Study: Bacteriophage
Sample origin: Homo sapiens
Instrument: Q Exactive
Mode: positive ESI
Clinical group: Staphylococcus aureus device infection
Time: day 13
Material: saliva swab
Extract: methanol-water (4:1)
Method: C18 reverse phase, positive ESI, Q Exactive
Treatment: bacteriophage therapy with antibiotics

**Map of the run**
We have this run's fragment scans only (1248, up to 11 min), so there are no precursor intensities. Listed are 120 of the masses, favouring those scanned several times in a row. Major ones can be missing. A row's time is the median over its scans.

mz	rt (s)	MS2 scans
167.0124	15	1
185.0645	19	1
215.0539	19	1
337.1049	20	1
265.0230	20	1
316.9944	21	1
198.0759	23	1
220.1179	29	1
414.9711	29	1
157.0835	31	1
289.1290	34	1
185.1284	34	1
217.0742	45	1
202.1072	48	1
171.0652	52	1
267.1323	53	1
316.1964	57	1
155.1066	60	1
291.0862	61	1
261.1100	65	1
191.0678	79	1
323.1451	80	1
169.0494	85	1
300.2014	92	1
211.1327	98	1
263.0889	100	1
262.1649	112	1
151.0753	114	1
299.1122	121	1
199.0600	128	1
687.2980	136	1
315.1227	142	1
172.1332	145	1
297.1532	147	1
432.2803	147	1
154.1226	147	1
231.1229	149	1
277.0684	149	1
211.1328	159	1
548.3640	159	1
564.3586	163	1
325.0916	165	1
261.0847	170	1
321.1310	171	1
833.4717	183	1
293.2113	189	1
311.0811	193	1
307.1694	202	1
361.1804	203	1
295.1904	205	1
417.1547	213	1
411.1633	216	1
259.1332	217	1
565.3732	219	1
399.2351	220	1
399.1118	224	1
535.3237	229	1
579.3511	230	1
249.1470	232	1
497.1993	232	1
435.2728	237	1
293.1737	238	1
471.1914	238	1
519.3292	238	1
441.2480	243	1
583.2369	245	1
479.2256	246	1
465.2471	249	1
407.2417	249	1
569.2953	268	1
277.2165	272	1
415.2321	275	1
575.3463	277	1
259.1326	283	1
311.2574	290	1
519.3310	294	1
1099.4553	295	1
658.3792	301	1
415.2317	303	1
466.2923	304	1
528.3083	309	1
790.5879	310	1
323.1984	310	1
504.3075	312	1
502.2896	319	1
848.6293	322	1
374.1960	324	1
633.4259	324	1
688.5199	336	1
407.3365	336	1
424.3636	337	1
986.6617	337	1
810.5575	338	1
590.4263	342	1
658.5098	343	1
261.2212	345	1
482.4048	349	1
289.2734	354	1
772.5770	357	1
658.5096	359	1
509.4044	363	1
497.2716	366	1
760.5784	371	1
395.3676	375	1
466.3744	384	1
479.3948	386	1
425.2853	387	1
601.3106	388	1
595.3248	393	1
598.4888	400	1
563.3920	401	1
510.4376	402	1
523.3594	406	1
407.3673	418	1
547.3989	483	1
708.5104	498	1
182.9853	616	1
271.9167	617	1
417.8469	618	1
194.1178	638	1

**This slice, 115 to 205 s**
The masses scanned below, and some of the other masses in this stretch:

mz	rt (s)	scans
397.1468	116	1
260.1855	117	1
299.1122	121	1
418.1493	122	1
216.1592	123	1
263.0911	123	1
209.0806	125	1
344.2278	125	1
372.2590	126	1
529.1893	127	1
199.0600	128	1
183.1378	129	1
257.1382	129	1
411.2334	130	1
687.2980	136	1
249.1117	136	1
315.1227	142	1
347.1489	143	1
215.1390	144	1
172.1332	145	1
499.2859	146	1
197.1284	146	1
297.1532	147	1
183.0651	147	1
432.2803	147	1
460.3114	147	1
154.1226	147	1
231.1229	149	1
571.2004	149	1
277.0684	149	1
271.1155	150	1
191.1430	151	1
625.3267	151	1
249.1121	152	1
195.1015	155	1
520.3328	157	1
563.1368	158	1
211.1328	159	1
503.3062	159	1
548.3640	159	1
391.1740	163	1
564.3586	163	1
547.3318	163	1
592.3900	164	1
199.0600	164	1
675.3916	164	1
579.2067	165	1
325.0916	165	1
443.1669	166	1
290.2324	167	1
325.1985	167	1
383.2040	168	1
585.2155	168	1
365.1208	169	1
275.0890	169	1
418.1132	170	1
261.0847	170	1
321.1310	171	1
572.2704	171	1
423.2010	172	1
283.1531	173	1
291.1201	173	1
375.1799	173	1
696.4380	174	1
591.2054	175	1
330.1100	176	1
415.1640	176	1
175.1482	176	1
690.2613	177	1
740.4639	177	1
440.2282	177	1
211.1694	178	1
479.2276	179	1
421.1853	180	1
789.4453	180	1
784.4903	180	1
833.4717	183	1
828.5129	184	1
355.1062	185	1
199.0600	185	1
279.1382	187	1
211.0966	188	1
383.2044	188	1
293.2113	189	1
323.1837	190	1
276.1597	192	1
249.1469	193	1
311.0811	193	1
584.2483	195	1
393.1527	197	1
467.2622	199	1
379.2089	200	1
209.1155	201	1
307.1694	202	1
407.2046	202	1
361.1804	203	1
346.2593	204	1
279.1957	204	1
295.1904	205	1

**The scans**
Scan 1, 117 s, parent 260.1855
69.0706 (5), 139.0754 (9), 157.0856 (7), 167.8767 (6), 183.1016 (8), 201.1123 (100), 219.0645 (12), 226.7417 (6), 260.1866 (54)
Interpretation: Best ion formula, uncertain: C13H26NO4+.
Assigned peaks:
- m/z 260.1866 C13H26NO4+ (precursor)
- m/z 201.1123 C10H17O4+
- m/z 183.1016 C10H15O3+
- m/z 157.0856 C8H13O3+
- m/z 139.0754 C8H11O2+
- m/z 69.0706 C5H9+

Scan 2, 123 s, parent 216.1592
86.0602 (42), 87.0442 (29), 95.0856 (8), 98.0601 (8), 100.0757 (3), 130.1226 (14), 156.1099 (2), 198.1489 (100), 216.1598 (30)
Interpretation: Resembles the [M+H]+ spectrum of a known compound (CCCCCC(O)C=CCNCCCC(=O)O, m/z 244.1907); the precursor differs by -C2H4. (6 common, 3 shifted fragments) So [M+H]+ of C11H21NO3. Treat the relationship as a lead only.
Assigned peaks:
- m/z 216.1598 C11H22NO3+ (precursor)
- m/z 198.1489 C11H20NO2+
- m/z 98.0601 C5H8NO+
- m/z 95.0856 C7H11+
- m/z 87.0442 C4H7O2+
- m/z 86.0602 C4H8NO+

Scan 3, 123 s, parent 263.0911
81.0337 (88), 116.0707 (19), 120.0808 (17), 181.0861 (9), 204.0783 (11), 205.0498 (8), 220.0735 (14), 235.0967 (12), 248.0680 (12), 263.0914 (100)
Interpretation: Level 4: C14H15O5+.
Assigned peaks:
- m/z 263.0914 C14H15O5+ (precursor)
- m/z 248.0680 C13H12O5+•
- m/z 235.0967 C13H15O4+
- m/z 220.0735 C12H12O4+•
- m/z 205.0498 C11H9O4+
- m/z 204.0783 C12H12O3+•
- m/z 181.0861 C10H13O3+
- m/z 81.0337 C5H5O+

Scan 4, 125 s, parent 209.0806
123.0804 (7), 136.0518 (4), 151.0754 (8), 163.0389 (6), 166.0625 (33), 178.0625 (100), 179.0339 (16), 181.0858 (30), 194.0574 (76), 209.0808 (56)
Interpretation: Composition C11H13O4+; not identified further.
Assigned peaks:
- m/z 209.0808 C11H13O4+ (precursor)
- m/z 194.0574 C10H10O4+•
- m/z 181.0858 C10H13O3+
- m/z 179.0339 C9H7O4+
- m/z 178.0625 C10H10O3+•
- m/z 166.0625 C9H10O3+•
- m/z 163.0389 C9H7O3+
- m/z 151.0754 C9H11O2+
- m/z 123.0804 C8H11O+

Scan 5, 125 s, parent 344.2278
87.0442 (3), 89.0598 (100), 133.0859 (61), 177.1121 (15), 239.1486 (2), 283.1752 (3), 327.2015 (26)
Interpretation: Best structure, with high confidence: heptaethylene glycol, OCCOCCOCCOCCOCCOCCOCCO (C14H30O8, [M+NH4]+). Class: Organooxygen compounds.
Candidates for C14H30O8 [M+NH4]+, with the chance of each:
- heptaethylene glycol, OCCOCCOCCOCCOCCOCCOCCO 96%
- not listed 4%
Assigned peaks:
- m/z 327.2015 C14H31O8+
- m/z 177.1121 C8H17O4+
- m/z 133.0859 C6H13O3+
- m/z 89.0598 C4H9O2+

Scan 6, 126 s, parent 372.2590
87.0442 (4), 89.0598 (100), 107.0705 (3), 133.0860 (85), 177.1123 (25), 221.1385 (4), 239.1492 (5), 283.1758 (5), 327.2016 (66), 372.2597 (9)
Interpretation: Likely formula C16H34O8 ([M+NH4]+, ion C16H38NO8+). Class: Organooxygen compounds.
Candidates for C16H34O8 [M+NH4]+, with the chance of each:
- CCOCCOCCOCCOCCOCCOCCOCCO 20%
- not listed 80%
Assigned peaks:
- m/z 372.2597 C16H38NO8+ (precursor)
- m/z 327.2016 C14H31O8+
- m/z 283.1758 C12H27O7+
- m/z 239.1492 C10H23O6+
- m/z 177.1123 C8H17O4+
- m/z 133.0860 C6H13O3+
- m/z 89.0598 C4H9O2+

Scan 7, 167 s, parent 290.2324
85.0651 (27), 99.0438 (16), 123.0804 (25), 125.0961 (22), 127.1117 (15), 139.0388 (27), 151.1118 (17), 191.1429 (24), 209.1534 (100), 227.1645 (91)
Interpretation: Likely formula C15H28O4 ([M+NH4]+, ion C15H32NO4+).
Assigned peaks:
- m/z 227.1645 C13H23O3+
- m/z 209.1534 C13H21O2+
- m/z 191.1429 C13H19O+
- m/z 151.1118 C10H15O+
- m/z 127.1117 C8H15O+
- m/z 125.0961 C8H13O+
- m/z 123.0804 C8H11O+
- m/z 99.0438 C5H7O2+
- m/z 85.0651 C5H9O+

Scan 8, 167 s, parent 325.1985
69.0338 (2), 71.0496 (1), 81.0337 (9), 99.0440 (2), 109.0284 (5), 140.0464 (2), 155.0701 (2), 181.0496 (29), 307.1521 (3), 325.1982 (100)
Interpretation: Best ion formula, uncertain: C16H30NaO5+. A better scan would help confirm this.

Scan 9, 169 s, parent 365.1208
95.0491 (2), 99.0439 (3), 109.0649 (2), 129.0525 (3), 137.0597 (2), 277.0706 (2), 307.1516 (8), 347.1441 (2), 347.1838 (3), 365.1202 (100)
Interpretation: Best ion formula, uncertain: C16H22NaO8+.
Assigned peaks:
- m/z 365.1202 C16H22NaO8+ (precursor)
- m/z 277.0706 C14H13O6+
- m/z 137.0597 C8H9O2+
- m/z 129.0525 C4H10NaO3+
- m/z 109.0649 C7H9O+
- m/z 99.0439 C5H7O2+
- m/z 95.0491 C6H7O+

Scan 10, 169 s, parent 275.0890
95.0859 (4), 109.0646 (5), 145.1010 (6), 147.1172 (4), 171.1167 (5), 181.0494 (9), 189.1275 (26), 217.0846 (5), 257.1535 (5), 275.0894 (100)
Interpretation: Best ion formula, uncertain: C13H16NaO5+.
Assigned peaks:
- m/z 275.0894 C13H16NaO5+ (precursor)
- m/z 217.0846 C11H14NaO3+
- m/z 181.0494 C9H9O4+
- m/z 147.1172 C11H15+
- m/z 145.1010 C11H13+
- m/z 109.0646 C7H9O+
- m/z 95.0859 C7H11+

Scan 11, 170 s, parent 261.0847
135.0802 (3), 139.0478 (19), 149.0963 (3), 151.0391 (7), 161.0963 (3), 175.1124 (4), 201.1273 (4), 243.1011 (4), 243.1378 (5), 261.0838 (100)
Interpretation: [M+Na]+ of C11H14N2O4; best candidate, uncertain: Felbamate, NC(=O)OCC(COC(N)=O)c1ccccc1. A better scan would help confirm this.
Candidates for C11H14N2O4 [M+Na]+, with the chance of each:
- Felbamate, NC(=O)OCC(COC(N)=O)c1ccccc1 52%
- not listed 48%
Assigned peaks:
- m/z 261.0838 C11H14N2NaO4+ (precursor)
- m/z 151.0391 C8H7O3+
- m/z 149.0963 C10H13O+
- m/z 139.0478 C4H8N2NaO2+
- m/z 135.0802 C9H11O+

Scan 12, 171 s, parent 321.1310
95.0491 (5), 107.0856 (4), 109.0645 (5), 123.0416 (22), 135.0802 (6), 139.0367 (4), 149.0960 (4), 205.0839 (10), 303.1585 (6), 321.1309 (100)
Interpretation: Likely formula C15H22O6 ([M+Na]+, ion C15H22NaO6+).
Assigned peaks:
- m/z 321.1309 C15H22NaO6+ (precursor)
- m/z 205.0839 C10H14NaO3+
- m/z 149.0960 C10H13O+
- m/z 139.0367 C5H8NaO3+
- m/z 135.0802 C9H11O+
- m/z 123.0416 C5H8NaO2+
- m/z 109.0645 C7H9O+
- m/z 107.0856 C8H11+
- m/z 95.0491 C6H7O+

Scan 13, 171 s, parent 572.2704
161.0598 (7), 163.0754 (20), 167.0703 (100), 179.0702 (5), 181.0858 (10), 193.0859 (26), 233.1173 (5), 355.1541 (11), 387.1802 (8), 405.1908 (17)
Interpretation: Tentatively Ssioriside, COc1cc(CC(CO)C(COC2OCC(O)C(O)C2O)Cc2cc(OC)c(O)c(OC)c2)cc(OC)c1O or a related isomer (C27H38O12, [M+NH4]+). Class: Lignan glycosides.
Assigned peaks:
- m/z 405.1908 C22H29O7+
- m/z 233.1173 C14H17O3+
- m/z 193.0859 C11H13O3+
- m/z 181.0858 C10H13O3+
- m/z 179.0702 C10H11O3+
- m/z 167.0703 C9H11O3+
- m/z 163.0754 C10H11O2+
- m/z 161.0598 C10H9O2+

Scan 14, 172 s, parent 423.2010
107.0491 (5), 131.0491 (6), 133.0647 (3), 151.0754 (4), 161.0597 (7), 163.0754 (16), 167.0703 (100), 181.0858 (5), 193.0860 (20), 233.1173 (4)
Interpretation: [M+H]+ of C22H30O8; best candidate, uncertain: 5,5'-Dimethoxysecoisolariciresinol, COc1cc(CC(CO)C(CO)Cc2cc(OC)c(O)c(OC)c2)cc(OC)c1O. Class: Dibenzylbutane lignans.
Candidates for C22H30O8 [M+H]+, with the chance of each:
- 5,5'-Dimethoxysecoisolariciresinol, COc1cc(CC(CO)C(CO)Cc2cc(OC)c(O)c(OC)c2)cc(OC)c1O 56%
- COc1cc(CC(O)C(O)CC(O)CCc2cc(OC)c(O)c(OC)c2)ccc1O 4%
- not listed 40%
Assigned peaks:
- m/z 193.0860 C11H13O3+
- m/z 181.0858 C10H13O3+
- m/z 167.0703 C9H11O3+
- m/z 163.0754 C10H11O2+
- m/z 161.0597 C10H9O2+
- m/z 131.0491 C9H7O+
- m/z 107.0491 C7H7O+

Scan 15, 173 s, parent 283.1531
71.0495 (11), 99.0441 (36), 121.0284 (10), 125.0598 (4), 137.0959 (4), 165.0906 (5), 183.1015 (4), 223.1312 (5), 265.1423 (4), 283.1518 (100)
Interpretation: Precursor loses H2O to 265.1423, C2H4O2 to 223.1312. Tentative formulas, best first: C15H23O5+ 0.84. Assuming C15H23O5+: peaks explained: 183.1015 C10H15O3+, 165.0906 C10H13O2+, 137.0959 C9H13O+, 125.0598 C7H9O2+, 121.0284 C7H5O2+, 99.0441 C5H7O2+, 71.0495 C4H7O+. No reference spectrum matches.

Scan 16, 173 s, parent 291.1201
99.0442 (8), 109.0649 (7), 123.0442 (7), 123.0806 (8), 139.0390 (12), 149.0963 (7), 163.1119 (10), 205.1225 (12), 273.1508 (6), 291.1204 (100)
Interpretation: Likely formula C14H20O5 ([M+Na]+, ion C14H20NaO5+).
Assigned peaks:
- m/z 291.1204 C14H20NaO5+ (precursor)
- m/z 205.1225 C13H17O2+
- m/z 163.1119 C11H15O+
- m/z 149.0963 C10H13O+
- m/z 139.0390 C7H7O3+
- m/z 123.0806 C8H11O+
- m/z 123.0442 C7H7O2+
- m/z 109.0649 C7H9O+
- m/z 99.0442 C5H7O2+

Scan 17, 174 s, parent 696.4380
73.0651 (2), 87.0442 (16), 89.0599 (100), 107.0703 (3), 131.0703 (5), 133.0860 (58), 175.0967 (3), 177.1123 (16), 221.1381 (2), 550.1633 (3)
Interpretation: [M+NH4]+ of C30H62O16, probably HO-PEG15-OH, OCCOCCOCCOCCOCCOCCOCCOCCOCCOCCOCCOCCOCCOCCOCCO. Class: Organooxygen compounds.
Candidates for C30H62O16 [M+NH4]+, with the chance of each:
- HO-PEG15-OH, OCCOCCOCCOCCOCCOCCOCCOCCOCCOCCOCCOCCOCCOCCOCCO 89%
- not listed 11%
Assigned peaks:
- m/z 177.1123 C8H17O4+
- m/z 133.0860 C6H13O3+
- m/z 131.0703 C6H11O3+
- m/z 89.0599 C4H9O2+
- m/z 87.0442 C4H7O2+

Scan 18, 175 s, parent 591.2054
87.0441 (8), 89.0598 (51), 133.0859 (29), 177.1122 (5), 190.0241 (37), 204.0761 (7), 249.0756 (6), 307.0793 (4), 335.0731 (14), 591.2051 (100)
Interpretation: Tentatively COc1cc(C(=O)OCC2OC(OCC(CO)Oc3ccc(CCCO)cc3OC)C(O)C(O)C2O)ccc1O or a related isomer (C27H36O13, [M+Na]+).
Assigned peaks:
- m/z 591.2051 C27H36NaO13+ (precursor)
- m/z 335.0731 C14H16NaO8+
- m/z 307.0793 C13H16NaO7+
- m/z 249.0756 C13H13O5+
- m/z 204.0761 C10H13NaO3+•
- m/z 190.0241 C8H7NaO4+•
- m/z 177.1122 C8H17O4+
- m/z 133.0859 C6H13O3+
- m/z 89.0598 C4H9O2+
- m/z 87.0441 C4H7O2+

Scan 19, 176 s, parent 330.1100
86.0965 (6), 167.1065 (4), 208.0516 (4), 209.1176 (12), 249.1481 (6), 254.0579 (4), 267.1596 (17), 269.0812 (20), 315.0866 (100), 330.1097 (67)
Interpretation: Reads as metal adduct ion.

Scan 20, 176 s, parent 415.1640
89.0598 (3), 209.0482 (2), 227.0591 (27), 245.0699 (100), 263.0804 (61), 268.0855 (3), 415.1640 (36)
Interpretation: Tentative formulas, best first: C17H27N4O6S+ 0.12. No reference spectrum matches.

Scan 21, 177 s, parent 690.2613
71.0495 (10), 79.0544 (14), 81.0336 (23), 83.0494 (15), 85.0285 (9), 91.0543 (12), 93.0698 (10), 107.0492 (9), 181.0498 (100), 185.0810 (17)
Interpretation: Likely formula C30H40O17 ([M+NH4]+, ion C30H44NO17+). A better scan would help confirm this.
Assigned peaks:
- m/z 185.0810 C9H13O4+
- m/z 181.0498 C9H9O4+
- m/z 107.0492 C7H7O+
- m/z 93.0698 C7H9+
- m/z 91.0543 C7H7+
- m/z 85.0285 C4H5O2+
- m/z 83.0494 C5H7O+
- m/z 81.0336 C5H5O+
- m/z 79.0544 C6H7+
- m/z 71.0495 C4H7O+

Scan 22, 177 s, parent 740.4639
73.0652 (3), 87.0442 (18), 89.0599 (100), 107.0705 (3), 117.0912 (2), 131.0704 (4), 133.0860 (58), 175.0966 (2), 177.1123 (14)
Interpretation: [M+NH4]+ of C32H66O17, probably HO-PEG16-OH, OCCOCCOCCOCCOCCOCCOCCOCCOCCOCCOCCOCCOCCOCCOCCOCCO. Class: Organooxygen compounds.
Candidates for C32H66O17 [M+NH4]+, with the chance of each:
- HO-PEG16-OH, OCCOCCOCCOCCOCCOCCOCCOCCOCCOCCOCCOCCOCCOCCOCCOCCO 84%
- not listed 16%
Assigned peaks:
- m/z 177.1123 C8H17O4+
- m/z 133.0860 C6H13O3+
- m/z 131.0704 C6H11O3+
- m/z 89.0599 C4H9O2+
- m/z 87.0442 C4H7O2+

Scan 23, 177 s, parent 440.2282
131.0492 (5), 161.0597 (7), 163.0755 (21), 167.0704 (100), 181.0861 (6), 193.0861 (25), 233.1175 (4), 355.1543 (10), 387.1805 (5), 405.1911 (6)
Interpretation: [M+NH4]+ of C22H30O8; best candidate, uncertain: 5,5'-Dimethoxysecoisolariciresinol, COc1cc(CC(CO)C(CO)Cc2cc(OC)c(O)c(OC)c2)cc(OC)c1O. Class: Dibenzylbutane lignans.
Candidates for C22H30O8 [M+NH4]+, with the chance of each:
- 5,5'-Dimethoxysecoisolariciresinol, COc1cc(CC(CO)C(CO)Cc2cc(OC)c(O)c(OC)c2)cc(OC)c1O 54%
- not listed 46%
Assigned peaks:
- m/z 405.1911 C22H29O7+
- m/z 387.1805 C22H27O6+
- m/z 355.1543 C21H23O5+
- m/z 233.1175 C14H17O3+
- m/z 193.0861 C11H13O3+
- m/z 181.0861 C10H13O3+
- m/z 167.0704 C9H11O3+
- m/z 163.0755 C10H11O2+
- m/z 161.0597 C10H9O2+
- m/z 131.0492 C9H7O+

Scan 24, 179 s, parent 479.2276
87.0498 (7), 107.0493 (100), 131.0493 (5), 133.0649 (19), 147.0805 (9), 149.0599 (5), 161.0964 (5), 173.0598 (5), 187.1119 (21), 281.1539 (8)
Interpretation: Tentatively OCC1OC(OC(CCc2ccc(O)cc2)CC(O)CCc2ccc(O)cc2)C(O)C(O)C1O or a related isomer (C25H34O9, [M+H]+).
Assigned peaks:
- m/z 281.1539 C19H21O2+
- m/z 187.1119 C13H15O+
- m/z 173.0598 C11H9O2+
- m/z 161.0964 C11H13O+
- m/z 149.0599 C9H9O2+
- m/z 147.0805 C10H11O+
- m/z 133.0649 C9H9O+
- m/z 131.0493 C9H7O+
- m/z 107.0493 C7H7O+

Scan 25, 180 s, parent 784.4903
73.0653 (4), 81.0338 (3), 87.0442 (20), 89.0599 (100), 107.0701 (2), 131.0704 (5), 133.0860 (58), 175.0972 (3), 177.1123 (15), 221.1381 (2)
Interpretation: [M+NH4]+ of C34H70O18, probably HO-PEG17-OH, OCCOCCOCCOCCOCCOCCOCCOCCOCCOCCOCCOCCOCCOCCOCCOCCOCCO.
Candidates for C34H70O18 [M+NH4]+, with the chance of each:
- HO-PEG17-OH, OCCOCCOCCOCCOCCOCCOCCOCCOCCOCCOCCOCCOCCOCCOCCOCCOCCO 87%
- not listed 13%
Assigned peaks:
- m/z 177.1123 C8H17O4+
- m/z 133.0860 C6H13O3+
- m/z 131.0704 C6H11O3+
- m/z 89.0599 C4H9O2+
- m/z 87.0442 C4H7O2+
- m/z 73.0653 C4H9O+

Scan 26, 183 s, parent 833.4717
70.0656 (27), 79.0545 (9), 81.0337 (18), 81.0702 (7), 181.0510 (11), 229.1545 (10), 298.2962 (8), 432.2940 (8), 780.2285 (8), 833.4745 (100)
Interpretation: Small ions: 81.0702 C6H9+, 81.0337 C5H5O+, 79.0545 C6H7+, 70.0656 C4H8N+. Often a marker: 70.0656 (proline immonium); isomers are possible. No formula scored well. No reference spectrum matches.

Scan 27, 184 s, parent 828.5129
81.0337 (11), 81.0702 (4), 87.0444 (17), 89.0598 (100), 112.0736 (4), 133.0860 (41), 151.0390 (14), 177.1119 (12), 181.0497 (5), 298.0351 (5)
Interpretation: [M+NH4]+ of C36H74O19; best candidate, uncertain: OCCOCCOCCOCCOCCOCCOCCOCCOCCOCCOCCOCCOCCOCCOCCOCCOCCOCCO. Class: Organooxygen compounds.
Candidates for C36H74O19 [M+NH4]+, with the chance of each:
- OCCOCCOCCOCCOCCOCCOCCOCCOCCOCCOCCOCCOCCOCCOCCOCCOCCOCCO 68%
- not listed 32%
Assigned peaks:
- m/z 298.0351 C15H8NO6+
- m/z 181.0497 C9H9O4+
- m/z 177.1119 C8H17O4+
- m/z 151.0390 C8H7O3+
- m/z 133.0860 C6H13O3+
- m/z 89.0598 C4H9O2+
- m/z 87.0444 C4H7O2+
- m/z 81.0337 C5H5O+

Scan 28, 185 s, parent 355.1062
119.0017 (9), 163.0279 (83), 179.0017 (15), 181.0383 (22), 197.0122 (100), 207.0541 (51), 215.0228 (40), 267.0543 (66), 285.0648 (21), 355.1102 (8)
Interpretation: Reads as metal adduct ion.

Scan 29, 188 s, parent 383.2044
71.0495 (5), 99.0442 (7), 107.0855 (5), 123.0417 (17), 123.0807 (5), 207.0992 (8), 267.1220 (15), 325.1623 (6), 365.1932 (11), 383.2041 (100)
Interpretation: Likely formula C18H32O7 ([M+Na]+, ion C18H32NaO7+). A better scan would help confirm this.
Assigned peaks:
- m/z 383.2041 C18H32NaO7+ (precursor)
- m/z 365.1932 C18H30NaO6+
- m/z 325.1623 C15H26NaO6+
- m/z 207.0992 C10H16NaO3+
- m/z 123.0807 C8H11O+
- m/z 123.0417 C5H8NaO2+
- m/z 107.0855 C8H11+
- m/z 99.0442 C5H7O2+
- m/z 71.0495 C4H7O+

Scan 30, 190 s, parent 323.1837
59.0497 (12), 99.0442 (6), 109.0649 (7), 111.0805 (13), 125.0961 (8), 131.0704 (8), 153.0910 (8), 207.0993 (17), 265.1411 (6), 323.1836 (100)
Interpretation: Small ions: 131.0704 C6H11O3+, 125.0961 C8H13O+, 111.0805 C7H11O+, 109.0649 C7H9O+, 99.0442 C5H7O2+, 59.0497 C3H7O+. Tentative formulas, best first: C16H28NaO5+ 0.15. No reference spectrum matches.

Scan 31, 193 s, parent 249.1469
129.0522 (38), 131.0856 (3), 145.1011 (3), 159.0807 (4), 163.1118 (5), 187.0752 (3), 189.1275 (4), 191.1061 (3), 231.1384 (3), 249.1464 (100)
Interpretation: Small ions: 163.1118 C11H15O+, 145.1011 C11H13+, 131.0856 C10H11+. No formula scored well. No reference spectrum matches.

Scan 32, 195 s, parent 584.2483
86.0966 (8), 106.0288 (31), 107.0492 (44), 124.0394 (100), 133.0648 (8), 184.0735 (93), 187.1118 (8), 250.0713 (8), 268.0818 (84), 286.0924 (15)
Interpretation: Tentative formulas, best first: C31H38NO10+ 0.66. Assuming C31H38NO10+: peaks explained: 286.0924 C12H16NO7+, 268.0818 C12H14NO6+, 250.0713 C12H12NO5+, 187.1118 C13H15O+, 133.0648 C9H9O+, 124.0394 C6H6NO2+, 107.0492 C7H7O+, 106.0288 C6H4NO+, 86.0966 C5H12N+. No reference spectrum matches.

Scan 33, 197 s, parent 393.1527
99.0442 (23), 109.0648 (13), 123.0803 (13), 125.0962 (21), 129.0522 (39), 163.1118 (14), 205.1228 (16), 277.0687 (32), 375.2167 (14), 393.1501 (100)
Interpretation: Likely formula C18H26O8 ([M+Na]+, ion C18H26NaO8+).
Assigned peaks:
- m/z 393.1501 C18H26NaO8+ (precursor)
- m/z 277.0687 C12H14NaO6+
- m/z 205.1228 C13H17O2+
- m/z 163.1118 C11H15O+
- m/z 129.0522 C4H10NaO3+
- m/z 125.0962 C8H13O+
- m/z 123.0803 C8H11O+
- m/z 109.0648 C7H9O+
- m/z 99.0442 C5H7O2+

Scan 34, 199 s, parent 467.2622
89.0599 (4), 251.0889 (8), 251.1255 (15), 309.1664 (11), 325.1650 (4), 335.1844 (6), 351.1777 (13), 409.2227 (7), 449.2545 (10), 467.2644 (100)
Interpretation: Likely formula C23H40O8 ([M+Na]+, ion C23H40NaO8+). A better scan would help confirm this.
Assigned peaks:
- m/z 467.2644 C23H40NaO8+ (precursor)
- m/z 351.1777 C17H28NaO6+
- m/z 325.1650 C17H25O6+
- m/z 309.1664 C15H26NaO5+
- m/z 251.1255 C12H20NaO4+
- m/z 251.0889 C11H16NaO5+
- m/z 89.0599 C4H9O2+

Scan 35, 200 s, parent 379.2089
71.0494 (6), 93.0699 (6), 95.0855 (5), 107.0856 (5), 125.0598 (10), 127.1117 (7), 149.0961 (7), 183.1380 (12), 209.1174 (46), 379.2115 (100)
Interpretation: Best ion formula, uncertain: C19H32NaO6+. This ion alone may not settle the call.
Assigned peaks:
- m/z 379.2115 C19H32NaO6+ (precursor)
- m/z 209.1174 C12H17O3+
- m/z 183.1380 C11H19O2+
- m/z 149.0961 C10H13O+
- m/z 127.1117 C8H15O+
- m/z 125.0598 C7H9O2+
- m/z 107.0856 C8H11+
- m/z 95.0855 C7H11+
- m/z 93.0699 C7H9+
- m/z 71.0494 C4H7O+

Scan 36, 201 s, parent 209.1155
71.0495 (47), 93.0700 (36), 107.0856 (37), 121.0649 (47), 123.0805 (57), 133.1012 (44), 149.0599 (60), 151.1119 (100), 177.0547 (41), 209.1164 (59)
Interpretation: Small ions: 151.1119 C10H15O+, 133.1012 C10H13+, 123.0805 C8H11O+, 121.0649 C8H9O+, 107.0856 C8H11+, 93.0700 C7H9+, 71.0495 C4H7O+. No formula scored well. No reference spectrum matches.

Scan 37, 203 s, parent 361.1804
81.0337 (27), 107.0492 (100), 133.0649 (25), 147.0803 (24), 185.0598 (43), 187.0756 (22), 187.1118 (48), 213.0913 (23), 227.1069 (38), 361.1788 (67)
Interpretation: Level 4: C24H25O3+.
Assigned peaks:
- m/z 361.1788 C24H25O3+ (precursor)
- m/z 227.1069 C15H15O2+
- m/z 213.0913 C14H13O2+
- m/z 187.1118 C13H15O+
- m/z 187.0756 C12H11O2+
- m/z 185.0598 C12H9O2+
- m/z 147.0803 C10H11O+
- m/z 133.0649 C9H9O+
- m/z 107.0492 C7H7O+
- m/z 81.0337 C5H5O+

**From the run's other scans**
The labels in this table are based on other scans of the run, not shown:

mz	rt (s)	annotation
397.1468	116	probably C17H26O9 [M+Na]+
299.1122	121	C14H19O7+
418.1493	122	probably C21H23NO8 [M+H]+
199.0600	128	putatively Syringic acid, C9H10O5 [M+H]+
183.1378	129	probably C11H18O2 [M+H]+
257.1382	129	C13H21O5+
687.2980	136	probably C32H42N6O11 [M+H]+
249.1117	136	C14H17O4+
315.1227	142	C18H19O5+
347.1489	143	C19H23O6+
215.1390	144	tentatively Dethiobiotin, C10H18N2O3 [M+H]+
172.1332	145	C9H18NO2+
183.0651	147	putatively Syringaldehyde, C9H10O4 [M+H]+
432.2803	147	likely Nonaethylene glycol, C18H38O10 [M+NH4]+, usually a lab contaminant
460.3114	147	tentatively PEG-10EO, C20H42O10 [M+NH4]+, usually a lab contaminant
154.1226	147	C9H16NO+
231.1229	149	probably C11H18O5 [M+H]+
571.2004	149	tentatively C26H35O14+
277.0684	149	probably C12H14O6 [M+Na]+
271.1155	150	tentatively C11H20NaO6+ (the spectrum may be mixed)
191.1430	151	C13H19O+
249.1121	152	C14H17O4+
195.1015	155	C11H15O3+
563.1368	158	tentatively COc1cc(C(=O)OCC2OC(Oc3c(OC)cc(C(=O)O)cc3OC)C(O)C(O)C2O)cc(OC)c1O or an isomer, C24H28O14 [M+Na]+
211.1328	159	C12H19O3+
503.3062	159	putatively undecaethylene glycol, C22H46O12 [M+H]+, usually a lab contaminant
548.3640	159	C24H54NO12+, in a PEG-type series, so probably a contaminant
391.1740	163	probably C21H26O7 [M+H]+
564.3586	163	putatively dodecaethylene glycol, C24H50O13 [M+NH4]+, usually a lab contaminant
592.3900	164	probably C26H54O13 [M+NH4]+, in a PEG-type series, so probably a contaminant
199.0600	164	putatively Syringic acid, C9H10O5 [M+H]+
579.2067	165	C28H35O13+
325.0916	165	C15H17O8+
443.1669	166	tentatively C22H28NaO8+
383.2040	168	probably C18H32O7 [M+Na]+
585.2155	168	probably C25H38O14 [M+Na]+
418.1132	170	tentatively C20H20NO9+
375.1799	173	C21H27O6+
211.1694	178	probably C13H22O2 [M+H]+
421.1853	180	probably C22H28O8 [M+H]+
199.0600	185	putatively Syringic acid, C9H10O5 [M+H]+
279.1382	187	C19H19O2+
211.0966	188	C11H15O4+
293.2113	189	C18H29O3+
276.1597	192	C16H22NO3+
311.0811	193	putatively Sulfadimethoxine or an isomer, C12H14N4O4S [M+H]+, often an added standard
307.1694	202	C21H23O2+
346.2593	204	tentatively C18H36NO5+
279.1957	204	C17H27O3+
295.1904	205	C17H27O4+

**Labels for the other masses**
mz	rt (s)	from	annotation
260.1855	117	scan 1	tentatively C13H26NO4+
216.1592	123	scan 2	probably C11H21NO3 [M+H]+
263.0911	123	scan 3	C14H15O5+
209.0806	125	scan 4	C11H13O4+
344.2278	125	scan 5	heptaethylene glycol, C14H30O8 [M+NH4]+, usually a lab contaminant
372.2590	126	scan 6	probably C16H34O8 [M+NH4]+, in a PEG-type series, so probably a contaminant
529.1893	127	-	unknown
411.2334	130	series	likely a PEG-type polymer or detergent, one of a series with steps of C2H4O
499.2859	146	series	likely a PEG-type polymer or detergent, one of a series with steps of C2H4O
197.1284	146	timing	probably [M+H-H2O]+ of the molecule that gives 215.1390 (tentatively Dethiobiotin)
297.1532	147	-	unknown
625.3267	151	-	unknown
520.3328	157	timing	probably [M+NH4]+ of the molecule that gives 503.3062 (putatively undecaethylene glycol), usually a lab contaminant
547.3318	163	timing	probably [M+H]+ of the molecule that gives 564.3586 (putatively dodecaethylene glycol), usually a lab contaminant
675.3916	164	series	likely a PEG-type polymer or detergent, one of a series with steps of C2H4O
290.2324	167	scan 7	probably C15H28O4 [M+NH4]+
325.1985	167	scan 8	tentatively C16H30NaO5+
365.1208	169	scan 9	tentatively C16H22NaO8+
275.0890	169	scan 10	tentatively C13H16NaO5+
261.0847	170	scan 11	tentatively Felbamate, C11H14N2O4 [M+Na]+
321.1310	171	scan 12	probably C15H22O6 [M+Na]+
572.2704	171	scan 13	tentatively Ssioriside or an isomer, C27H38O12 [M+NH4]+
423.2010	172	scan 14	tentatively 5,5'-Dimethoxysecoisolariciresinol, C22H30O8 [M+H]+
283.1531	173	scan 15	unknown
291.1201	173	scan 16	probably C14H20O5 [M+Na]+
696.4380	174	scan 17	likely HO-PEG15-OH, C30H62O16 [M+NH4]+, usually a lab contaminant
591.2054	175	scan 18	tentatively COc1cc(C(=O)OCC2OC(OCC(CO)Oc3ccc(CCCO)cc3OC)C(O)C(O)C2O)ccc1O or an isomer, C27H36O13 [M+Na]+
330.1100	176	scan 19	probably a metal adduct ion
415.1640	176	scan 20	unknown
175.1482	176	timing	probably [M+H-2H2O]+ of the molecule that gives 211.1694 (C13H22O2)
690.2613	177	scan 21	probably C30H40O17 [M+NH4]+
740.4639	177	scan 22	likely HO-PEG16-OH, C32H66O17 [M+NH4]+, usually a lab contaminant
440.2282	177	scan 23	tentatively 5,5'-Dimethoxysecoisolariciresinol, C22H30O8 [M+NH4]+
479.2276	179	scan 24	tentatively OCC1OC(OC(CCc2ccc(O)cc2)CC(O)CCc2ccc(O)cc2)C(O)C(O)C1O or an isomer, C25H34O9 [M+H]+
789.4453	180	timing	probably [M+Na]+ of the molecule that gives 784.4903 (likely HO-PEG17-OH), usually a lab contaminant
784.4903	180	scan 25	likely HO-PEG17-OH, C34H70O18 [M+NH4]+, usually a lab contaminant
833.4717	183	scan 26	unknown
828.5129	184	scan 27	tentatively OCCOCCOCCOCCOCCOCCOCCOCCOCCOCCOCCOCCOCCOCCOCCOCCOCCOCCO, C36H74O19 [M+NH4]+, usually a lab contaminant
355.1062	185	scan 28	probably a metal adduct ion
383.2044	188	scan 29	probably C18H32O7 [M+Na]+
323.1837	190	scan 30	unknown
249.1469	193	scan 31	unknown
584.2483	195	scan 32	unknown
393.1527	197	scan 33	probably C18H26O8 [M+Na]+
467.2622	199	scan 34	probably C23H40O8 [M+Na]+
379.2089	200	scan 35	tentatively C19H32NaO6+
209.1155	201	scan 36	unknown
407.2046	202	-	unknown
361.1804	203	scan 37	C24H25O3+

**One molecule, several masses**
- At 144 s, 2 masses probably come from one molecule, tentatively Dethiobiotin (C10H18N2O3): 215.1390 [M+H]+ and 197.1284 [M+H-H2O]+.
- At 159 s, 2 masses probably come from one molecule, putatively undecaethylene glycol (C22H46O12), usually a lab contaminant: 503.3062 [M+H]+ and 520.3328 [M+NH4]+.
- At 163 s, 2 masses probably come from one molecule, putatively dodecaethylene glycol (C24H50O13), usually a lab contaminant: 564.3586 [M+NH4]+ and 547.3318 [M+H]+.
- At 178 s, 2 masses probably come from one molecule, C13H22O2: 211.1694 [M+H]+ and 175.1482 [M+H-2H2O]+.
- At 180 s, 2 masses probably come from one molecule, likely HO-PEG17-OH (C34H70O18), usually a lab contaminant: 784.4903 [M+NH4]+ and 789.4453 [M+Na]+.